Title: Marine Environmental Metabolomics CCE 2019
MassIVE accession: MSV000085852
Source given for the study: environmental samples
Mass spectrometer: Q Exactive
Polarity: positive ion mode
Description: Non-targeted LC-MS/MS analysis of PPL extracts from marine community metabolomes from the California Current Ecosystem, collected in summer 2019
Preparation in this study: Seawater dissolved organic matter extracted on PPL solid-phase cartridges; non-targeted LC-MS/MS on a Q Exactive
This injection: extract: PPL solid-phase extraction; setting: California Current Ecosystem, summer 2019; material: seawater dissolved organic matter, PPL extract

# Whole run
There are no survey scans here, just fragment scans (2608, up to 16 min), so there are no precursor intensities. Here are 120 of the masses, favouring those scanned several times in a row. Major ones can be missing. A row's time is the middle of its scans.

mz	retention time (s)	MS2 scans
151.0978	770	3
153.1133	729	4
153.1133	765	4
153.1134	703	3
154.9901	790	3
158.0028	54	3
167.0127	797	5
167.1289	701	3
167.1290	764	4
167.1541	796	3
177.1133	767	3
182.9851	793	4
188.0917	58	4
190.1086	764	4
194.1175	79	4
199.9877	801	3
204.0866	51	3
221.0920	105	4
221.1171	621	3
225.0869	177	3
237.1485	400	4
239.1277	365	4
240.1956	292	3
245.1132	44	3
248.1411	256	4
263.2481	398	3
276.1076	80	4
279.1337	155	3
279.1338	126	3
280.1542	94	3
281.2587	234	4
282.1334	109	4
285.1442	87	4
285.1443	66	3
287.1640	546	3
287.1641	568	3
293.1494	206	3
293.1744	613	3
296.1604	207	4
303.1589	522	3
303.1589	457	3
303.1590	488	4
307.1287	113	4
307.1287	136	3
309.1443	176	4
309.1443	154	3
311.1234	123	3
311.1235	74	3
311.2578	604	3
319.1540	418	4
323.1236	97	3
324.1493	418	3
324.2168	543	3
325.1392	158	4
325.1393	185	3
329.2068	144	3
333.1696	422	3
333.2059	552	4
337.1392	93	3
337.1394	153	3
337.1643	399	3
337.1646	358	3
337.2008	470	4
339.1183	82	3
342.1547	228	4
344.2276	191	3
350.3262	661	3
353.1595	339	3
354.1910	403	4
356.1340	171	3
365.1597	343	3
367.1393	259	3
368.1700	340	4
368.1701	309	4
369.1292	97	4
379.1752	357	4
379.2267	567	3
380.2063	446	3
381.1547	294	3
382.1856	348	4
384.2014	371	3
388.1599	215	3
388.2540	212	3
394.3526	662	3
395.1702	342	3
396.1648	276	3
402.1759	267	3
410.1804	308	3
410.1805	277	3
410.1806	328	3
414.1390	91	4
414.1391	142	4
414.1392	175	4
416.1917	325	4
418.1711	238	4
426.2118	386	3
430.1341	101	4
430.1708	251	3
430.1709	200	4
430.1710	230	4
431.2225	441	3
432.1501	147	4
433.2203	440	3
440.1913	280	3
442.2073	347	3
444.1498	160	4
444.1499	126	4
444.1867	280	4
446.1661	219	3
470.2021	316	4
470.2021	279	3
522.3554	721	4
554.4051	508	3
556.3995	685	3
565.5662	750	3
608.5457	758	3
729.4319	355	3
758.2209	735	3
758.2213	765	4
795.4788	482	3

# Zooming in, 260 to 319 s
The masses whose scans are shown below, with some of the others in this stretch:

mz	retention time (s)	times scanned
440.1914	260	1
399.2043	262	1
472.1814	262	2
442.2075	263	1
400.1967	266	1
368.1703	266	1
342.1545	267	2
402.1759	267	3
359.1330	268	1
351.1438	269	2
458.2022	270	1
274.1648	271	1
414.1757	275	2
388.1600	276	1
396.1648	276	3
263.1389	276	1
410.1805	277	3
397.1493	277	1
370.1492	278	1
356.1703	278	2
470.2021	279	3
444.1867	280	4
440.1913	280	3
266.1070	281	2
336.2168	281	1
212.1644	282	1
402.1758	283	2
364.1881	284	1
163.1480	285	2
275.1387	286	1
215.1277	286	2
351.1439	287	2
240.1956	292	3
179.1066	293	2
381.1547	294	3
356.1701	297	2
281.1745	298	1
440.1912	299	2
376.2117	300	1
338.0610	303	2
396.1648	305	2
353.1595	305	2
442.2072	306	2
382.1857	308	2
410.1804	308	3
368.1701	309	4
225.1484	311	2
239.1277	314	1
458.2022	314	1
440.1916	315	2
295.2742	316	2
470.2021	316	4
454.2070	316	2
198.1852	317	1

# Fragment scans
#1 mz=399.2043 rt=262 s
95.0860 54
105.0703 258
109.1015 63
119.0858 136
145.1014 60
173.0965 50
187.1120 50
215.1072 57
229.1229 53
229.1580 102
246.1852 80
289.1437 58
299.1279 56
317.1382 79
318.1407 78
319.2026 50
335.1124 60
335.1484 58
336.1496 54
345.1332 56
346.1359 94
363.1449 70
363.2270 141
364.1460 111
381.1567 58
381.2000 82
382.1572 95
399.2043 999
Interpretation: Fragments with one fitting formula: 119.0858 C9H11+, 109.1015 C8H13+, 105.0703 C8H9+, 95.0860 C7H11+. Formula: undetermined. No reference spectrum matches.

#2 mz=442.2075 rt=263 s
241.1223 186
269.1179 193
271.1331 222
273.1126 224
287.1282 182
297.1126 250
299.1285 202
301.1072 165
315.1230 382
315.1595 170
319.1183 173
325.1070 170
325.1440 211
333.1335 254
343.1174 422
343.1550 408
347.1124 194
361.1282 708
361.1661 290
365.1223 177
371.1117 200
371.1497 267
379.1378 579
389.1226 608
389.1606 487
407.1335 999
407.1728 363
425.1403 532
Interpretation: C21H32NO9+; most likely C21H28O9 as [M+NH4]+. No structure assigned. This scan alone may not settle the call. (p = 0.84).
Peak formulas, by exact mass: 241.1223 = C16H17O2+ | 297.1126 = C18H17O4+ | 299.1285 = C18H19O4+ | 315.1230 = C18H19O5+ | 315.1595 = C19H23O4+ | 325.1070 = C19H17O5+ | 325.1440 = C20H21O4+ | 333.1335 = C18H21O6+ | 343.1550 = C20H23O5+ | 361.1282 = C19H21O7+ | 361.1661 = C20H25O6+ | 371.1497 = C21H23O6+ | 389.1606 = C21H25O7+

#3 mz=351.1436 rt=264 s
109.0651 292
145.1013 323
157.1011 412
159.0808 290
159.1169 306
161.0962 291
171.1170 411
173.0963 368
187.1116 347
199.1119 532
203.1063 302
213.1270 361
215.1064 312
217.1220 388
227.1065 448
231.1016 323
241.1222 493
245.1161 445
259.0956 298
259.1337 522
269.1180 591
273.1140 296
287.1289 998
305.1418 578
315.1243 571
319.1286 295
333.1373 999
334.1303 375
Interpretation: Losses from the precursor: 2 H2O to 315.1243, CH2O2 + H2O to 287.1289. Fragments with one fitting formula: 171.1170 C13H15+, 161.0962 C11H13O+, 159.1169 C12H15+, 157.1011 C12H13+, 109.0651 C7H9O+. Formula: undetermined. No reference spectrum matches.

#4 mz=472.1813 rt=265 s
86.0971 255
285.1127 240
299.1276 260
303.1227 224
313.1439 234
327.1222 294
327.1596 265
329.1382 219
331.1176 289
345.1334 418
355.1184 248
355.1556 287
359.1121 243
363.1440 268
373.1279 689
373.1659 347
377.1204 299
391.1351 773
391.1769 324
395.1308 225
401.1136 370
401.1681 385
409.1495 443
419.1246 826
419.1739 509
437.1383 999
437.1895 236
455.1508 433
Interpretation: Composition C21H30NO11+; not identified further.

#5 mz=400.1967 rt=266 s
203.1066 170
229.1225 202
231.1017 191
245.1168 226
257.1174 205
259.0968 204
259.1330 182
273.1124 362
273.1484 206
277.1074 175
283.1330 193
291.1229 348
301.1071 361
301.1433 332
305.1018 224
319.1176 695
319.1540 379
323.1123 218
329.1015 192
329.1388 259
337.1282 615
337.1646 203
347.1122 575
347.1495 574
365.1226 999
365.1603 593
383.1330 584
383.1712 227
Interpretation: C19H30NO8+; most likely C19H26O8 as [M+NH4]+. No structure assigned. (p = 0.95).
Peak formulas, by exact mass: 203.1066 = C13H15O2+ | 257.1174 = C16H17O3+ | 259.1330 = C16H19O3+ | 273.1124 = C16H17O4+ | 273.1484 = C17H21O3+ | 283.1330 = C18H19O3+ | 291.1229 = C16H19O5+ | 301.1071 = C17H17O5+ | 301.1433 = C18H21O4+ | 305.1018 = C16H17O6+ | 319.1176 = C17H19O6+ | 319.1540 = C18H23O5+ | 329.1388 = C19H21O5+ | 337.1282 = C17H21O7+ | 337.1646 = C18H25O6+ | 347.1495 = C19H23O6+ | 365.1603 = C19H25O7+ | 383.1712 = C19H27O8+

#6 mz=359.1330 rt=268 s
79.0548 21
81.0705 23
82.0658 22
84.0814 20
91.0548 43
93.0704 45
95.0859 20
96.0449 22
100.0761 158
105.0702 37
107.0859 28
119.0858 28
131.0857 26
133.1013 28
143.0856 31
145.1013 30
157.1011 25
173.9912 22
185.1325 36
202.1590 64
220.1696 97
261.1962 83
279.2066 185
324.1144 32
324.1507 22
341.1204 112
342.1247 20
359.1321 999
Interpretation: Fragments with one fitting formula: 143.0856 C11H11+, 131.0857 C10H11+, 119.0858 C9H11+, 107.0859 C8H11+, 105.0702 C8H9+, 100.0761 C5H10NO+, 96.0449 C5H6NO+, 95.0859 C7H11+, 93.0704 C7H9+, 91.0548 C7H7+, 84.0814 C5H10N+, 82.0658 C5H8N+, 81.0705 C6H9+, 79.0548 C6H7+. Often a marker: 91.0548 (benzyl or tropylium); isomers are possible. Formula: undetermined. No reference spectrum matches.

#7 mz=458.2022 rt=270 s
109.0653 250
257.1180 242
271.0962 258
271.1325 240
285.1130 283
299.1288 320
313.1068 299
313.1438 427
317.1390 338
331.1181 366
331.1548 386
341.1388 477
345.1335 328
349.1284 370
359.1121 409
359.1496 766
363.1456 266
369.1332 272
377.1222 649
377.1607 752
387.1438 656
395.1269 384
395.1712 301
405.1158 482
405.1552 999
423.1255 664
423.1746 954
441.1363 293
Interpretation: C21H32NO10+; most likely C21H28O10 as [M+NH4]+. No structure assigned. (p = 0.86).
Peak formulas, by exact mass: 109.0653 = C7H9O+ | 299.1288 = C18H19O4+ | 313.1438 = C19H21O4+ | 317.1390 = C18H21O5+ | 331.1181 = C18H19O6+ | 331.1548 = C19H23O5+ | 341.1388 = C20H21O5+ | 345.1335 = C19H21O6+ | 349.1284 = C18H21O7+ | 359.1496 = C20H23O6+ | 363.1456 = C19H23O7+ | 369.1332 = C21H21O6+ | 377.1607 = C20H25O7+ | 387.1438 = C21H23O7+ | 395.1712 = C20H27O8+ | 405.1552 = C21H25O8+

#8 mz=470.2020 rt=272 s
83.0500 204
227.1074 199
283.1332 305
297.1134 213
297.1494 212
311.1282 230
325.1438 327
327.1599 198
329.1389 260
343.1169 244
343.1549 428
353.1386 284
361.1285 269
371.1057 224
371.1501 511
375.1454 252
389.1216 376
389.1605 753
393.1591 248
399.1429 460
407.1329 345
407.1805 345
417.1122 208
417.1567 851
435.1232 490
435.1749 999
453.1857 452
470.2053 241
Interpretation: Composition C22H32NO10+; not identified further. (p = 0.99).
Peak formulas, by exact mass: 83.0500 = C5H7O+ | 227.1074 = C15H15O2+ | 297.1494 = C19H21O3+ | 311.1282 = C19H19O4+ | 325.1438 = C20H21O4+ | 327.1599 = C20H23O4+ | 329.1389 = C19H21O5+ | 343.1549 = C20H23O5+ | 353.1386 = C21H21O5+ | 361.1285 = C19H21O7+ | 371.1501 = C21H23O6+ | 375.1454 = C20H23O7+ | 389.1605 = C21H25O7+ | 407.1805 = C17H29NO10+• | 417.1567 = C22H25O8+ | 470.2053 = C22H32NO10+ precursor

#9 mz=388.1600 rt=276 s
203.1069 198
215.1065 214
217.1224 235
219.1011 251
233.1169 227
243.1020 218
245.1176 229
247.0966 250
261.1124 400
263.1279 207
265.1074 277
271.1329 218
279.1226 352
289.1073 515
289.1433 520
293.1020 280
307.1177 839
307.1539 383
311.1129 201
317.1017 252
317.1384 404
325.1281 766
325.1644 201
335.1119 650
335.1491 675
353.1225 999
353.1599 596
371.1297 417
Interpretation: C17H26NO9+; most likely C17H22O9 as [M+NH4]+. No structure assigned. (p = 0.97).
Peak formulas, by exact mass: 203.1069 = C13H15O2+ | 215.1065 = C14H15O2+ | 217.1224 = C14H17O2+ | 243.1020 = C15H15O3+ | 245.1176 = C15H17O3+ | 247.0966 = C14H15O4+ | 261.1124 = C15H17O4+ | 263.1279 = C15H19O4+ | 265.1074 = C14H17O5+ | 279.1226 = C15H19O5+ | 289.1073 = C16H17O5+ | 293.1020 = C15H17O6+ | 307.1177 = C16H19O6+ | 311.1129 = C15H19O7+ | 325.1281 = C16H21O7+

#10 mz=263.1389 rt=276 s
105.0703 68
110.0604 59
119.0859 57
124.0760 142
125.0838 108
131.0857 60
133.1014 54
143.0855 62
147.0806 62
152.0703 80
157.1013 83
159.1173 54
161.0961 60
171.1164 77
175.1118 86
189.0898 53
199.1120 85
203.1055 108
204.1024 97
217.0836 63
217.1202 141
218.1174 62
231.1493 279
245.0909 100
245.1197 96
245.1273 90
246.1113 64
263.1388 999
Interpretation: Tentative composition C14H19N2O3+. This scan alone may not settle the call. (p = 0.85).
Peak formulas, by exact mass: 105.0703 = C8H9+ | 110.0604 = C6H8NO+ | 119.0859 = C9H11+ | 124.0760 = C7H10NO+ | 131.0857 = C10H11+ | 143.0855 = C11H11+ | 147.0806 = C10H11O+ | 152.0703 = C8H10NO2+ | 157.1013 = C12H13+ | 159.1173 = C12H15+ | 161.0961 = C11H13O+ | 171.1164 = C13H15+ | 175.1118 = C12H15O+ | 204.1024 = C12H14NO2+ | 218.1174 = C13H16NO2+ | 263.1388 = C14H19N2O3+ precursor
Possible structures for C14H18N2O3 [M+H]+ (probability): Reposal, CCC1(C2=CC3CCC(C2)C3)C(=O)NC(=O)NC1=O: 23% | Methohexital, C=CCC1(C(C)C#CCC)C(=O)NC(=O)N(C)C1=O: 9% | other: 68%

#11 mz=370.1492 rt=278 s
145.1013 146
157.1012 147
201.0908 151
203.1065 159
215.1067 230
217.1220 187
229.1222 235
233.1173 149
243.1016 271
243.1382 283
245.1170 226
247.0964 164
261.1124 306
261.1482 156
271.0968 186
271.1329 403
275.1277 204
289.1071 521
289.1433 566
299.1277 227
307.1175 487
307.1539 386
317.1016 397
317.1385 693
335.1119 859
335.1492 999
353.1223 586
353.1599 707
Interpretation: C17H24NO8+; most likely C17H20O8 as [M+NH4]+. No structure assigned.

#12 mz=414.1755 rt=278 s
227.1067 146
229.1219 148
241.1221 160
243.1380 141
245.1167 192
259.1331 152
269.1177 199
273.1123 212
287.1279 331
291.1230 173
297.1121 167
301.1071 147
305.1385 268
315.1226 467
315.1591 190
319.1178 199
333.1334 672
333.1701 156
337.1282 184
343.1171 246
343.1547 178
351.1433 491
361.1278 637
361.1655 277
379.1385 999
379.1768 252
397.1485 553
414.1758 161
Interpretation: C19H28NO9+; most likely C19H24O9 as [M+NH4]+. No structure assigned. (p = 0.99).
Peak formulas, by exact mass: 227.1067 = C15H15O2+ | 241.1221 = C16H17O2+ | 243.1380 = C16H19O2+ | 259.1331 = C16H19O3+ | 269.1177 = C17H17O3+ | 273.1123 = C16H17O4+ | 287.1279 = C17H19O4+ | 291.1230 = C16H19O5+ | 297.1121 = C18H17O4+ | 301.1071 = C17H17O5+ | 305.1385 = C17H21O5+ | 315.1226 = C18H19O5+ | 319.1178 = C17H19O6+ | 333.1334 = C18H21O6+ | 337.1282 = C17H21O7+ | 414.1758 = C19H28NO9+ precursor

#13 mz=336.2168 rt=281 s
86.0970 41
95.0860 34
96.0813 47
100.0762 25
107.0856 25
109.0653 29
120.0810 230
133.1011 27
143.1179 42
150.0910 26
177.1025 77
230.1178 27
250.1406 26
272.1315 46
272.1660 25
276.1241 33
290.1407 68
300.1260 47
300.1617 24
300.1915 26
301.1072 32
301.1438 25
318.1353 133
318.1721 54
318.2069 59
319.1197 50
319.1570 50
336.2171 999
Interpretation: Tentative composition C19H30NO4+. This scan alone may not settle the call.

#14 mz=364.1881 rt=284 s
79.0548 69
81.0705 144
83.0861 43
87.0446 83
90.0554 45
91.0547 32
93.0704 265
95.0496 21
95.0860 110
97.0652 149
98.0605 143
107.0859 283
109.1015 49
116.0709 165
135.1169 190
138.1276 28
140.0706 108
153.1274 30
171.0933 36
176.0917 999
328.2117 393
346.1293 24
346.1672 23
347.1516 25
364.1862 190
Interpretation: Losses from the precursor: HCl to 328.2117. Fragments with one fitting formula: 140.0706 C7H10NO2+, 135.1169 C10H15+, 116.0709 C5H10NO2+, 107.0859 C8H11+, 98.0605 C5H8NO+, 97.0652 C6H9O+, 95.0860 C7H11+, 93.0704 C7H9+, 87.0446 C4H7O2+, 81.0705 C6H9+, 79.0548 C6H7+. Formula: undetermined. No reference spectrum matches.

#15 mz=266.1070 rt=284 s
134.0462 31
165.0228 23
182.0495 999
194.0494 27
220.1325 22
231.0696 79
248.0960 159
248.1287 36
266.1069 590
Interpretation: [M+H]+ of C11H15N5OS, probably CSc1nc(NCC=C(C)CO)c2[nH]cnc2n1. (p = 0.80). Class: Imidazopyrimidines.
Peak formulas, by exact mass: 182.0495 = C6H8N5S+ (piece *Nc1nc(SC)nc2nc[nH]c12) | 231.0696 = C11H11N4S+ | 266.1069 = C11H16N5OS+ precursor
Possible structures for C11H15N5OS [M+H]+ (probability): CSc1nc(NCC=C(C)CO)c2[nH]cnc2n1: 80% | other: 20%

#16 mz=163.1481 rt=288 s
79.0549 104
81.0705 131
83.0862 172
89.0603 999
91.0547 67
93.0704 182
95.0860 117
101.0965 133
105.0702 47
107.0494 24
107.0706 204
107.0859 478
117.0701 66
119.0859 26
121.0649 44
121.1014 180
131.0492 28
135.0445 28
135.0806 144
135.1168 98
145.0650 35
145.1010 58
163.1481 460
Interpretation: Composition C12H19+; not identified further.

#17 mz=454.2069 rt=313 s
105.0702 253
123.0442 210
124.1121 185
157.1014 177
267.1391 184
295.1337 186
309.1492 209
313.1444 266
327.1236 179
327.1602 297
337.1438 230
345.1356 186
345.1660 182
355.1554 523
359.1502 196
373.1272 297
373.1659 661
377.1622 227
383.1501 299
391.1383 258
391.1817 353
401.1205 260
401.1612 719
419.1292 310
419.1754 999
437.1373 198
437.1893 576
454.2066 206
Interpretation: C22H32NO9+; most likely C22H28O9 as [M+NH4]+. No structure assigned. (p = 0.93).
Peak formulas, by exact mass: 105.0702 = C8H9+ | 123.0442 = C7H7O2+ | 157.1014 = C12H13+ | 295.1337 = C19H19O3+ | 309.1492 = C20H21O3+ | 313.1444 = C19H21O4+ | 327.1236 = C19H19O5+ | 327.1602 = C20H23O4+ | 337.1438 = C21H21O4+ | 355.1554 = C21H23O5+ | 359.1502 = C20H23O6+ | 373.1659 = C21H25O6+ | 383.1501 = C22H23O6+ | 401.1612 = C22H25O7+ | 454.2066 = C22H32NO9+ precursor

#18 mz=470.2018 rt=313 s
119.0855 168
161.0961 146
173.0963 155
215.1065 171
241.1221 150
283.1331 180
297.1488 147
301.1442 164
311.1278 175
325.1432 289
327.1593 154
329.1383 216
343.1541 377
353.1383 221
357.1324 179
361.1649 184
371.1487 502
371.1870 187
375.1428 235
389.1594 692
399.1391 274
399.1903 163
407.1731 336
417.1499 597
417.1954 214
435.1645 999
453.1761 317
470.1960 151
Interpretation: C22H32NO10+; most likely C22H28O10 as [M+NH4]+. No structure assigned. (p = 0.95).
Peak formulas, by exact mass: 119.0855 = C9H11+ | 161.0961 = C11H13O+ | 173.0963 = C12H13O+ | 215.1065 = C14H15O2+ | 241.1221 = C16H17O2+ | 297.1488 = C19H21O3+ | 301.1442 = C18H21O4+ | 311.1278 = C19H19O4+ | 327.1593 = C20H23O4+ | 329.1383 = C19H21O5+ | 343.1541 = C20H23O5+ | 353.1383 = C21H21O5+ | 361.1649 = C20H25O6+ | 389.1594 = C21H25O7+ | 399.1903 = C19H29NO8+• | 453.1761 = C22H29O10+

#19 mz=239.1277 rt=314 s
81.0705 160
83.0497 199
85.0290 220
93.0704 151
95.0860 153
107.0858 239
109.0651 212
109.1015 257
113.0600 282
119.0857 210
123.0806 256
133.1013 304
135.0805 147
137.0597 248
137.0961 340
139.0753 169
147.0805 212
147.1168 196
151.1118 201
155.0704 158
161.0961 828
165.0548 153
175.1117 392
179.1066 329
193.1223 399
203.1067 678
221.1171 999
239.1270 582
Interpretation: Level 3: related to the [M+H-H2O]+ ion of artemisinin, CC1CCC2C(C)C(=O)OC3OC4(C)CCC1C32OO4, with -C2H2 (-26.0157 Da). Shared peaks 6, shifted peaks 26. That gives C13H19O4+. The link is tentative.
Peak formulas, by exact mass: 81.0705 = C6H9+ | 83.0497 = C5H7O+ | 93.0704 = C7H9+ | 95.0860 = C7H11+ | 107.0858 = C8H11+ | 109.0651 = C7H9O+ | 119.0857 = C9H11+ | 123.0806 = C8H11O+ | 135.0805 = C9H11O+ | 137.0961 = C9H13O+ | 139.0753 = C8H11O2+ | 147.0805 = C10H11O+ | 147.1168 = C11H15+ | 151.1118 = C10H15O+ | 161.0961 = C11H13O+ | 175.1117 = C12H15O+ | 179.1066 = C11H15O2+ | 193.1223 = C12H17O2+ | 203.1067 = C13H15O2+ | 221.1171 = C13H17O3+ | 239.1270 = C13H19O4+ precursor

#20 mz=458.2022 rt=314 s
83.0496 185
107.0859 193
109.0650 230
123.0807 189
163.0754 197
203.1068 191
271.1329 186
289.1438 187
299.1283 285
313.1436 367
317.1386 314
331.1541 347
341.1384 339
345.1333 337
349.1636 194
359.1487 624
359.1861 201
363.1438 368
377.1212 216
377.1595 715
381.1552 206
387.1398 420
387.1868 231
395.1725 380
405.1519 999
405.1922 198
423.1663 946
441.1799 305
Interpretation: C21H32NO10+; most likely C21H28O10 as [M+NH4]+. No structure assigned. (p = 0.96).
Peak formulas, by exact mass: 83.0496 = C5H7O+ | 107.0859 = C8H11+ | 109.0650 = C7H9O+ | 123.0807 = C8H11O+ | 163.0754 = C10H11O2+ | 203.1068 = C13H15O2+ | 289.1438 = C17H21O4+ | 299.1283 = C18H19O4+ | 313.1436 = C19H21O4+ | 317.1386 = C18H21O5+ | 331.1541 = C19H23O5+ | 341.1384 = C20H21O5+ | 345.1333 = C19H21O6+ | 363.1438 = C19H23O7+ | 377.1595 = C20H25O7+ | 381.1552 = C19H25O8+ | 423.1663 = C21H27O9+

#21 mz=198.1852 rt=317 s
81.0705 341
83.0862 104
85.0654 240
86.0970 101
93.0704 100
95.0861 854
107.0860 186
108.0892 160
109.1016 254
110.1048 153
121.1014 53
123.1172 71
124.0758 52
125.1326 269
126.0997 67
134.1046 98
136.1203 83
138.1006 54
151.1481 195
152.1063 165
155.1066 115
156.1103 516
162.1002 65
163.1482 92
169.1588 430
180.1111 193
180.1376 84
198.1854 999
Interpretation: Tentative composition C12H24NO+. (p = 0.79).
Peak formulas, by exact mass: 81.0705 = C6H9+ | 83.0862 = C6H11+ | 85.0654 = C5H9O+ | 86.0970 = C5H12N+ | 93.0704 = C7H9+ | 95.0861 = C7H11+ | 107.0860 = C8H11+ | 109.1016 = C8H13+ | 123.1172 = C9H15+ | 125.1326 = C9H17+ | 151.1481 = C11H19+ | 163.1482 = C12H19+ | 169.1588 = C11H21O+ | 198.1854 = C12H24NO+ precursor

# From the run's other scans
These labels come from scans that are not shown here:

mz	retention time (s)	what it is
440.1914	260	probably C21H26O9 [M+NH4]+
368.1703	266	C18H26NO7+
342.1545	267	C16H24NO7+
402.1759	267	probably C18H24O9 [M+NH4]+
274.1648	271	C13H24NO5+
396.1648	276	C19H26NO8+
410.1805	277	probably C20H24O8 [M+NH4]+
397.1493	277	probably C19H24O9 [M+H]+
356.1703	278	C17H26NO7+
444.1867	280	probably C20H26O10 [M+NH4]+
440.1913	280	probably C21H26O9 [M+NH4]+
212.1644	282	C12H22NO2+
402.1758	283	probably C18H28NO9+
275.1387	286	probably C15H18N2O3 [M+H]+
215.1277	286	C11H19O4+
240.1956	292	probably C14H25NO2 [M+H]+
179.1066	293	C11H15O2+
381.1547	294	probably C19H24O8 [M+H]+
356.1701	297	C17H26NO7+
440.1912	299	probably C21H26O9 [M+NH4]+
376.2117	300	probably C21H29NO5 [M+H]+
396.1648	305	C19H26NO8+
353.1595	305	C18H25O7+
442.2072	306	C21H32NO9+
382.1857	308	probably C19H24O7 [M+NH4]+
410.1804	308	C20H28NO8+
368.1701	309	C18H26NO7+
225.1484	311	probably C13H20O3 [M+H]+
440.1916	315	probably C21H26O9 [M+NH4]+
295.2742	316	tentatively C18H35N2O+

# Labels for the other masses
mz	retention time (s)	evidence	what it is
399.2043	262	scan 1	unassigned
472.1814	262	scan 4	probably C21H30NO11+
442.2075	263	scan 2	probably C21H28O9 [M+NH4]+
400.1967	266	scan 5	probably C19H26O8 [M+NH4]+
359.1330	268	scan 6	unassigned
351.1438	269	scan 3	unassigned
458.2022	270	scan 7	probably C21H28O10 [M+NH4]+
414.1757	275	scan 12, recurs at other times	probably C19H24O9 [M+NH4]+ (perhaps background, or a peak's tail)
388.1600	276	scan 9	probably C17H22O9 [M+NH4]+
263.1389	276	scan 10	tentatively C14H19N2O3+
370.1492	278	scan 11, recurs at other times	probably C17H20O8 [M+NH4]+ (perhaps background, or a peak's tail)
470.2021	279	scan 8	C22H32NO10+
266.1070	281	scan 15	likely CSc1nc(NCC=C(C)CO)c2[nH]cnc2n1, C11H15N5OS [M+H]+
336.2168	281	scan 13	tentatively C19H30NO4+
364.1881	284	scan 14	unassigned
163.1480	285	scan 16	probably C12H19+
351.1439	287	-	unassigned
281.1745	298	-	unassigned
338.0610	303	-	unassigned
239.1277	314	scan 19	C13H19O4+
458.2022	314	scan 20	probably C21H28O10 [M+NH4]+
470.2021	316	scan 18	probably C22H28O10 [M+NH4]+
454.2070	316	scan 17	probably C22H28O9 [M+NH4]+
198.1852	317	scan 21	tentatively C12H24NO+